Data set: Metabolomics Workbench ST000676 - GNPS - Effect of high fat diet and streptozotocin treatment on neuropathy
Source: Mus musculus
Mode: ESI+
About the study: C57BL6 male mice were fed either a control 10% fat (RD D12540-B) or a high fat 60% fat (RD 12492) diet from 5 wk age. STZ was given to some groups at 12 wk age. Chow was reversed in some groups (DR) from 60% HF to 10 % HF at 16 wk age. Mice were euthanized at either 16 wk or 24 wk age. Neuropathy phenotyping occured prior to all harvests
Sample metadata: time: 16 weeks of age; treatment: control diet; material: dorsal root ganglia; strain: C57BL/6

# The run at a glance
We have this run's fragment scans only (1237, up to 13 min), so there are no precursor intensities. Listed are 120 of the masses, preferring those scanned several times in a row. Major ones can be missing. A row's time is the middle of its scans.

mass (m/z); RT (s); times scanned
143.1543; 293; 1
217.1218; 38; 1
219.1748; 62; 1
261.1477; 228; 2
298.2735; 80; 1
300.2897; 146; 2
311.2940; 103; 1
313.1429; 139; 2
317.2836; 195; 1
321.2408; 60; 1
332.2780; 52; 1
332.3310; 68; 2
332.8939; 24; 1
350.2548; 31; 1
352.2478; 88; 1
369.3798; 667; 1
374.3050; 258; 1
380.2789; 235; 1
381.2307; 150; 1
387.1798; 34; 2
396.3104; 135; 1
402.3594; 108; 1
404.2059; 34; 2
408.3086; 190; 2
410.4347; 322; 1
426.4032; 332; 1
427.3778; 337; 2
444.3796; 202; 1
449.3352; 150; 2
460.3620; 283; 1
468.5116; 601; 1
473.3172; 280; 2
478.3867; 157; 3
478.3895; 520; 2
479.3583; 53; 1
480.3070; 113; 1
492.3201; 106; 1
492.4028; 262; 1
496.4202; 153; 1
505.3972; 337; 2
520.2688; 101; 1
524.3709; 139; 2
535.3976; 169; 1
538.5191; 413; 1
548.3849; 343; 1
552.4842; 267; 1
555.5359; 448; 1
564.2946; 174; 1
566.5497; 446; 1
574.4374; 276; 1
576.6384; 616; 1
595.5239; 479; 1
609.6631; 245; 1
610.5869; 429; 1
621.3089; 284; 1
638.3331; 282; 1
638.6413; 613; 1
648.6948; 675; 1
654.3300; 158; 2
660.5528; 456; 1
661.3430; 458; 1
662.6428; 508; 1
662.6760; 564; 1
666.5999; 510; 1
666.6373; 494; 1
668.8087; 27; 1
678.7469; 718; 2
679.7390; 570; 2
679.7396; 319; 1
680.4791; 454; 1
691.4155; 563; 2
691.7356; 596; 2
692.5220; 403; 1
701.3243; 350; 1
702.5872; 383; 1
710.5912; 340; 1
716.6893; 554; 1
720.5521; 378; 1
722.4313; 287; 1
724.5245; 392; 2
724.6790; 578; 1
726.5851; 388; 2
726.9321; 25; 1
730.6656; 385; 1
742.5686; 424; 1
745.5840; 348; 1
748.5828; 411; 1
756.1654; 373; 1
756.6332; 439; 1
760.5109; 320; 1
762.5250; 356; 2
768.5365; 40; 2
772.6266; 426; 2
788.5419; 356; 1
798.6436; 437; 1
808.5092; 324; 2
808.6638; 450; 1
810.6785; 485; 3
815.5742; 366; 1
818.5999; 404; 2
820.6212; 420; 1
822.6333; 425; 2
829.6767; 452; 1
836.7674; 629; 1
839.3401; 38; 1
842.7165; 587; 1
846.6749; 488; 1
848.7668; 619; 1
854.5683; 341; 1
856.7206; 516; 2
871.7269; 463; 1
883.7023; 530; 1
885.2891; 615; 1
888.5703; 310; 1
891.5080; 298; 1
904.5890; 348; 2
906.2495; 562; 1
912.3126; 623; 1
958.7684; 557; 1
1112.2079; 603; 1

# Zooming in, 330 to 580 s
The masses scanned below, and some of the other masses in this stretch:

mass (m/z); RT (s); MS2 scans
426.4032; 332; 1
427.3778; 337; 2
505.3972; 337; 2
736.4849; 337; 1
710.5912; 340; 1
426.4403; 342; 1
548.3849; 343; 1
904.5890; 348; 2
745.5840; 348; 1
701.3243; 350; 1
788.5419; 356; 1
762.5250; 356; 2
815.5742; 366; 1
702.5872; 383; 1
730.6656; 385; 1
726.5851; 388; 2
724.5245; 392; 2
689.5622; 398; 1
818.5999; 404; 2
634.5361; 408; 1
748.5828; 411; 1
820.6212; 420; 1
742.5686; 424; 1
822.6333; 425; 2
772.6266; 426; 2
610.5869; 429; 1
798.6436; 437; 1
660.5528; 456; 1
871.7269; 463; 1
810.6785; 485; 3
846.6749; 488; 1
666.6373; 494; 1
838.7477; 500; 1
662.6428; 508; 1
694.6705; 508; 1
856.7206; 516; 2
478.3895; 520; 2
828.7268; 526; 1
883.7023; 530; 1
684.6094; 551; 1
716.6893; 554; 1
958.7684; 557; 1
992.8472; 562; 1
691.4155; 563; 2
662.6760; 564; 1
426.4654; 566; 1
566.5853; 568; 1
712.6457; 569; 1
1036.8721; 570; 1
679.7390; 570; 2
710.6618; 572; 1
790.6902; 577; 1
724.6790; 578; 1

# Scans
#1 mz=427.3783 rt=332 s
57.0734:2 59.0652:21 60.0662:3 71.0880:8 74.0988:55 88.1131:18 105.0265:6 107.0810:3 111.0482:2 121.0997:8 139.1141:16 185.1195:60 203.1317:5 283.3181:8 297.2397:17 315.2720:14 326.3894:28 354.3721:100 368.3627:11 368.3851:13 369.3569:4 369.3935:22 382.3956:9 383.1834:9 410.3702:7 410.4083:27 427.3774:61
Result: Ion C26H51O4+, likely [M+H]+ of C26H50O4; structure open.

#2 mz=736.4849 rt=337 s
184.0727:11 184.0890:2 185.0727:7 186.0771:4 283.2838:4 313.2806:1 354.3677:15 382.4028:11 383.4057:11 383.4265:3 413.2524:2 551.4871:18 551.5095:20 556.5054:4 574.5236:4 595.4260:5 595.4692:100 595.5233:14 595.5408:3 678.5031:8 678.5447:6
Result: Best ion formula, uncertain: C41H71NO8P+. This scan alone may not settle the call.

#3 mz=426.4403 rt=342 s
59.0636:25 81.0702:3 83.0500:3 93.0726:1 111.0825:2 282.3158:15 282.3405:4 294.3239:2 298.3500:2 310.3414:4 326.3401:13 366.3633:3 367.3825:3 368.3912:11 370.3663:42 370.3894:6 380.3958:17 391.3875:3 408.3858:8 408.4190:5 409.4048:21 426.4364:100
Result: Fragments with one fitting formula: 83.0500 C5H7O+, 81.0702 C6H9+.

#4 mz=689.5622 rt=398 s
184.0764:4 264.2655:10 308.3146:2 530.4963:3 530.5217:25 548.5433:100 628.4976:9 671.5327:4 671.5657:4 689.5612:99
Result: Likely inorganic or metal-containing ion. Confidence 0.80.

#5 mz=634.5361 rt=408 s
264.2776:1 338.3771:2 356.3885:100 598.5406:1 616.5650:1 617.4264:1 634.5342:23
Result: Ion formula C37H73NNaO5+; adduct and structure open. Another ion of the same compound would help confirm this. Confidence 0.95.
Peak assignments:
634.5342 = C37H73NNaO5+ precursor
356.3885 = C23H50NO+

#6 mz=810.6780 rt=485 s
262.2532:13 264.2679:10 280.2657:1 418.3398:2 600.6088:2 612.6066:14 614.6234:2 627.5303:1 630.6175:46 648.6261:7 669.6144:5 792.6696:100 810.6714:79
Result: C48H91NO8, [M+H]+: HexCer 42:2;O2 or an isomer (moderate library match). (hexosylceramide).
Peak assignments:
792.6696 = C48H90NO7+ (H2O lost)
630.6175 = C42H80NO2+
612.6066 = C42H78NO+
262.2532 = C18H32N+

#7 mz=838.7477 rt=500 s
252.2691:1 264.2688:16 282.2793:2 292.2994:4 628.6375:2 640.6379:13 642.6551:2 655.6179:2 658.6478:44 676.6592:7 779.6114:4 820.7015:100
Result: Best ion formula, uncertain: C51H100NO7+.

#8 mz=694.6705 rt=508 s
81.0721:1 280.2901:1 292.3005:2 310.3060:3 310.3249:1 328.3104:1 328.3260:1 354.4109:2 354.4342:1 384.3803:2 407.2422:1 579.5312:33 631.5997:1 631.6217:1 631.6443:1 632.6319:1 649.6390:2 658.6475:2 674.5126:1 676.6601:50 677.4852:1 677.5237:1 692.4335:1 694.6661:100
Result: Ion formula C44H88NO4+; adduct and structure open. Confidence 1.00. Class: Sphingolipids.
Peak assignments:
694.6661 = C44H88NO4+ precursor
676.6601 = C44H86NO3+ (H2O lost)
579.5312 = C37H71O4+
354.4109 = C24H52N+
292.3005 = C20H38N+

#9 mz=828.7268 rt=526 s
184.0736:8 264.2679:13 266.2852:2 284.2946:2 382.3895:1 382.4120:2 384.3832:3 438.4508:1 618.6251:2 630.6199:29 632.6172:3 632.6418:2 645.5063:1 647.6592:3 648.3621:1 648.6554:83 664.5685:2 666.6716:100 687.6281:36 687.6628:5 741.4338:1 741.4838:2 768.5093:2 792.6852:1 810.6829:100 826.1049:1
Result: Ion C49H98NO8+, likely [M+H]+ of C49H97NO8; structure open. Confidence 0.92. Class: Sphingolipids.
Peak assignments:
687.6628 = C46H87O3+
666.6716 = C47H86O+•
648.6554 = C47H84+•
264.2679 = C18H34N+

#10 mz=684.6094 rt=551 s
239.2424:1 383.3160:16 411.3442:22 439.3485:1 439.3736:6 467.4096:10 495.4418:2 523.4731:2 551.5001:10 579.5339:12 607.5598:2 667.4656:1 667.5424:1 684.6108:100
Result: Lipid: TG 38:0 (C41H78O6, [M+NH4]+).
Peak assignments:
684.6108 = C41H82NO6+ precursor
579.5339 = C37H71O4+
551.5001 = C35H67O4+
523.4731 = C33H63O4+
495.4418 = C31H59O4+
467.4096 = C29H55O4+
383.3160 = C23H43O4+

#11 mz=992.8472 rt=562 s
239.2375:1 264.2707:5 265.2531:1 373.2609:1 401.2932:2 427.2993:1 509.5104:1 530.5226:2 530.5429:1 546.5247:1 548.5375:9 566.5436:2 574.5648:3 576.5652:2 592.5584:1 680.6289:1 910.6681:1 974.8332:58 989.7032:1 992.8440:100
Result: Ion C60H114NO9+, likely [M+H]+ of C60H113NO9; structure open. Confidence 0.97. Class: Sphingolipids.
Peak assignments:
992.8440 = C60H114NO9+ precursor
974.8332 = C60H112NO8+ (H2O lost)
548.5375 = C36H70NO2+
Possible structures for C60H113NO9 [M+H]+ (probability):
CCCCCCCCC=CCCCCCCCC(=O)OCC1OC(OCC(NC(=O)CCCCCCCCCCCCCCCCC)C(O)C=CCCCCCCCCCCCCC)C(O)C(O)C1O (in silico), p=9%
CCCCCCC=CCCCCCCCCCC(=O)OC1C(OCC(NC(=O)CCCCCCCCCCCCCCCCC)C(O)C=CCCCCCCCCCCCCC)OC(CO)C(O)C1O (in silico), p=6%
none of these, p=85%

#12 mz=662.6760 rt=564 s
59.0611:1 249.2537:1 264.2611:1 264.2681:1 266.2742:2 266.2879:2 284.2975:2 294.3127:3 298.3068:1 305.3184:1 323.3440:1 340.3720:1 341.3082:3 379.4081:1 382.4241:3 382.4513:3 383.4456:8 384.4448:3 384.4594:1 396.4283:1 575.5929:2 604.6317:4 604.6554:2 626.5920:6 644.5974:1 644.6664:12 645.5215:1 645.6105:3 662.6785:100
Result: Best ion formula, uncertain: C44H88NO2+.

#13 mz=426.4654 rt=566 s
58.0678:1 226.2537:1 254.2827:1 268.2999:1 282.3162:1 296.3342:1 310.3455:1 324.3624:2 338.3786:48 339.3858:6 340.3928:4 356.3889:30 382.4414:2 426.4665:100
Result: Ion formula C28H60NO+; adduct and structure open. Confidence 0.98. Class: Organonitrogen compounds.
Peak assignments:
426.4665 = C28H60NO+ precursor
356.3889 = C23H50NO+ (C5H10 lost)
340.3928 = C23H50N+ (C5H10O lost)
338.3786 = C23H48N+ (C5H12O lost)

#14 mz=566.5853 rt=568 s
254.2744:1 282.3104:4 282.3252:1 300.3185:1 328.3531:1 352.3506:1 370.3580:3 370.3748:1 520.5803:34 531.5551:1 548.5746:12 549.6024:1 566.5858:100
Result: Best ion formula, uncertain: C37H76NO2+. This scan alone may not settle the call. Confidence 0.78.
Peak assignments:
566.5858 = C37H76NO2+ precursor
548.5746 = C37H74NO+ (H2O lost)
520.5803 = C36H74N+ (CH2O2 lost)

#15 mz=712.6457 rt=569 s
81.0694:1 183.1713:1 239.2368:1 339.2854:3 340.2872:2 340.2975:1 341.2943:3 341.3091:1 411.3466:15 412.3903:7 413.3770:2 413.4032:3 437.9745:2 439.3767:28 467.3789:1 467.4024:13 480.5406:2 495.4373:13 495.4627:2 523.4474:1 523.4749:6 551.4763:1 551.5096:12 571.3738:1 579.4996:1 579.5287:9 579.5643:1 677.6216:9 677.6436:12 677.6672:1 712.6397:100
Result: [M+NH4]+ of TG 40:0, C43H82O6 (rule-based lipid annotation).
Peak assignments:
712.6397 = C43H86NO6+ precursor
523.4749 = C33H63O4+
439.3767 = C27H51O4+
411.3466 = C25H47O4+
239.2368 = C16H31O+

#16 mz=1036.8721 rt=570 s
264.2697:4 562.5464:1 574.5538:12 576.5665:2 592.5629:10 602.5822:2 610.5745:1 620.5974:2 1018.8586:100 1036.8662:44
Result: Ion C62H118NO10+, likely [M+H]+ of C62H117NO10; structure open. Confidence 0.98. Class: Sphingolipids.
Peak assignments:
1036.8662 = C62H118NO10+ precursor
1018.8586 = C62H116NO9+ (H2O lost)
592.5629 = C38H74NO3+
574.5538 = C38H72NO2+

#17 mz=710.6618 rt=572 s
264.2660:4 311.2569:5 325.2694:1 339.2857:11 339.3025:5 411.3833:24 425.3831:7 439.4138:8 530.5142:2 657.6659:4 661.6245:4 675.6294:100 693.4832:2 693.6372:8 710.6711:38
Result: Ion C44H88NO5+, likely [M+NH4]+ of C44H84O5; structure open. Confidence 0.98. Class: Glycerolipids.
Peak assignments:
710.6711 = C44H88NO5+ precursor
693.6372 = C44H85O5+ (NH3 lost)
675.6294 = C44H83O4+ (H2O + NH3 lost)
439.4138 = C28H55O3+
411.3833 = C26H51O3+
311.2569 = C19H35O3+

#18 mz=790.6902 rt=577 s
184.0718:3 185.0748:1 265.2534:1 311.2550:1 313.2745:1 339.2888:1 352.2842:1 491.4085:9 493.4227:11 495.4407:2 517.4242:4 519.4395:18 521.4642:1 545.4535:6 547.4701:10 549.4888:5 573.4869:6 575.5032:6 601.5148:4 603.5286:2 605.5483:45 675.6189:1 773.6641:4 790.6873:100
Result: triacylglycerol; TG 46:3; C49H88O6; [M+NH4]+.
Peak assignments:
790.6873 = C49H92NO6+ precursor
773.6641 = C49H89O6+ (NH3 lost)
605.5483 = C39H73O4+
575.5032 = C37H67O4+
573.4869 = C37H65O4+
549.4888 = C35H65O4+
547.4701 = C35H63O4+
545.4535 = C35H61O4+
519.4395 = C33H59O4+
517.4242 = C33H57O4+
493.4227 = C31H57O4+
491.4085 = C31H55O4+

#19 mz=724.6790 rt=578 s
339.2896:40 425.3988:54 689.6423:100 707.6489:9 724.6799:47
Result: Ion C45H90NO5+, likely [M+NH4]+ of C45H86O5; structure open. Confidence 1.00. Class: Glycerolipids.
Peak assignments:
724.6799 = C45H90NO5+ precursor
689.6423 = C45H85O4+ (H2O + NH3 lost)
425.3988 = C27H53O3+
339.2896 = C21H39O3+

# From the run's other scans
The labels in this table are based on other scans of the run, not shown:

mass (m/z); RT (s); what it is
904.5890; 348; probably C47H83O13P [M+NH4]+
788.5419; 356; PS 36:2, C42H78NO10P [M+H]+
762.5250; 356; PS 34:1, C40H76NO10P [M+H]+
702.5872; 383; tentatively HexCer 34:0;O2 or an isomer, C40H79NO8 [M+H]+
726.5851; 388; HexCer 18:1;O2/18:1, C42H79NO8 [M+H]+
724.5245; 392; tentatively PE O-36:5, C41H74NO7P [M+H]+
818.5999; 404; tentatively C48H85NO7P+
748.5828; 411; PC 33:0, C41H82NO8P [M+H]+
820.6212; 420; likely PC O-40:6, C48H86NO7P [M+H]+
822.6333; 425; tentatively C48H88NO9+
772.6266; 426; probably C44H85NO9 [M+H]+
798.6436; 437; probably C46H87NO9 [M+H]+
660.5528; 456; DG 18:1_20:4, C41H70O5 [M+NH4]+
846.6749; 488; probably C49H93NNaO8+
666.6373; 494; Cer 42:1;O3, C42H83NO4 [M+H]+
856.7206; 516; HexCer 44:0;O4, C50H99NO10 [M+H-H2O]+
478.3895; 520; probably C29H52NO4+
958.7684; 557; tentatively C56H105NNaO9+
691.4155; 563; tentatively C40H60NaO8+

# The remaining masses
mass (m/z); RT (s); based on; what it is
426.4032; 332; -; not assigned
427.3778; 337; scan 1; probably C26H50O4 [M+H]+
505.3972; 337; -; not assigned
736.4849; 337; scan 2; tentatively C41H71NO8P+
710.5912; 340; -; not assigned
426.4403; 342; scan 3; not assigned
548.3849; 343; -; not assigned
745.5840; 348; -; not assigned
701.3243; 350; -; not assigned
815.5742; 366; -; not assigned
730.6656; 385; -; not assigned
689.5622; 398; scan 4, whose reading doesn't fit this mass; not assigned
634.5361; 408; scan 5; probably C37H73NNaO5+
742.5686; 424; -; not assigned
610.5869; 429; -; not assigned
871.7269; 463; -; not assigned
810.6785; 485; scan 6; tentatively HexCer 42:2;O2 or an isomer, C48H91NO8 [M+H]+
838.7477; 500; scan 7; tentatively C51H100NO7+
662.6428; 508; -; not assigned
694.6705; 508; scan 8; C44H88NO4+
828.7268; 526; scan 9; probably C49H97NO8 [M+H]+
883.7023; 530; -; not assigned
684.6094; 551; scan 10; TG 38:0, C41H78O6 [M+NH4]+
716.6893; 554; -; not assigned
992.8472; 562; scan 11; probably C60H113NO9 [M+H]+
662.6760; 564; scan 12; tentatively C44H88NO2+
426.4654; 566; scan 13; C28H60NO+
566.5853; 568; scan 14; tentatively C37H76NO2+
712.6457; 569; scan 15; TG 40:0, C43H82O6 [M+NH4]+
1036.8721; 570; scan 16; probably C62H117NO10 [M+H]+
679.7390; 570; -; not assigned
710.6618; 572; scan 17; probably C44H84O5 [M+NH4]+
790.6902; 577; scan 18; TG 46:3, C49H88O6 [M+NH4]+
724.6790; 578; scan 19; probably C45H86O5 [M+NH4]+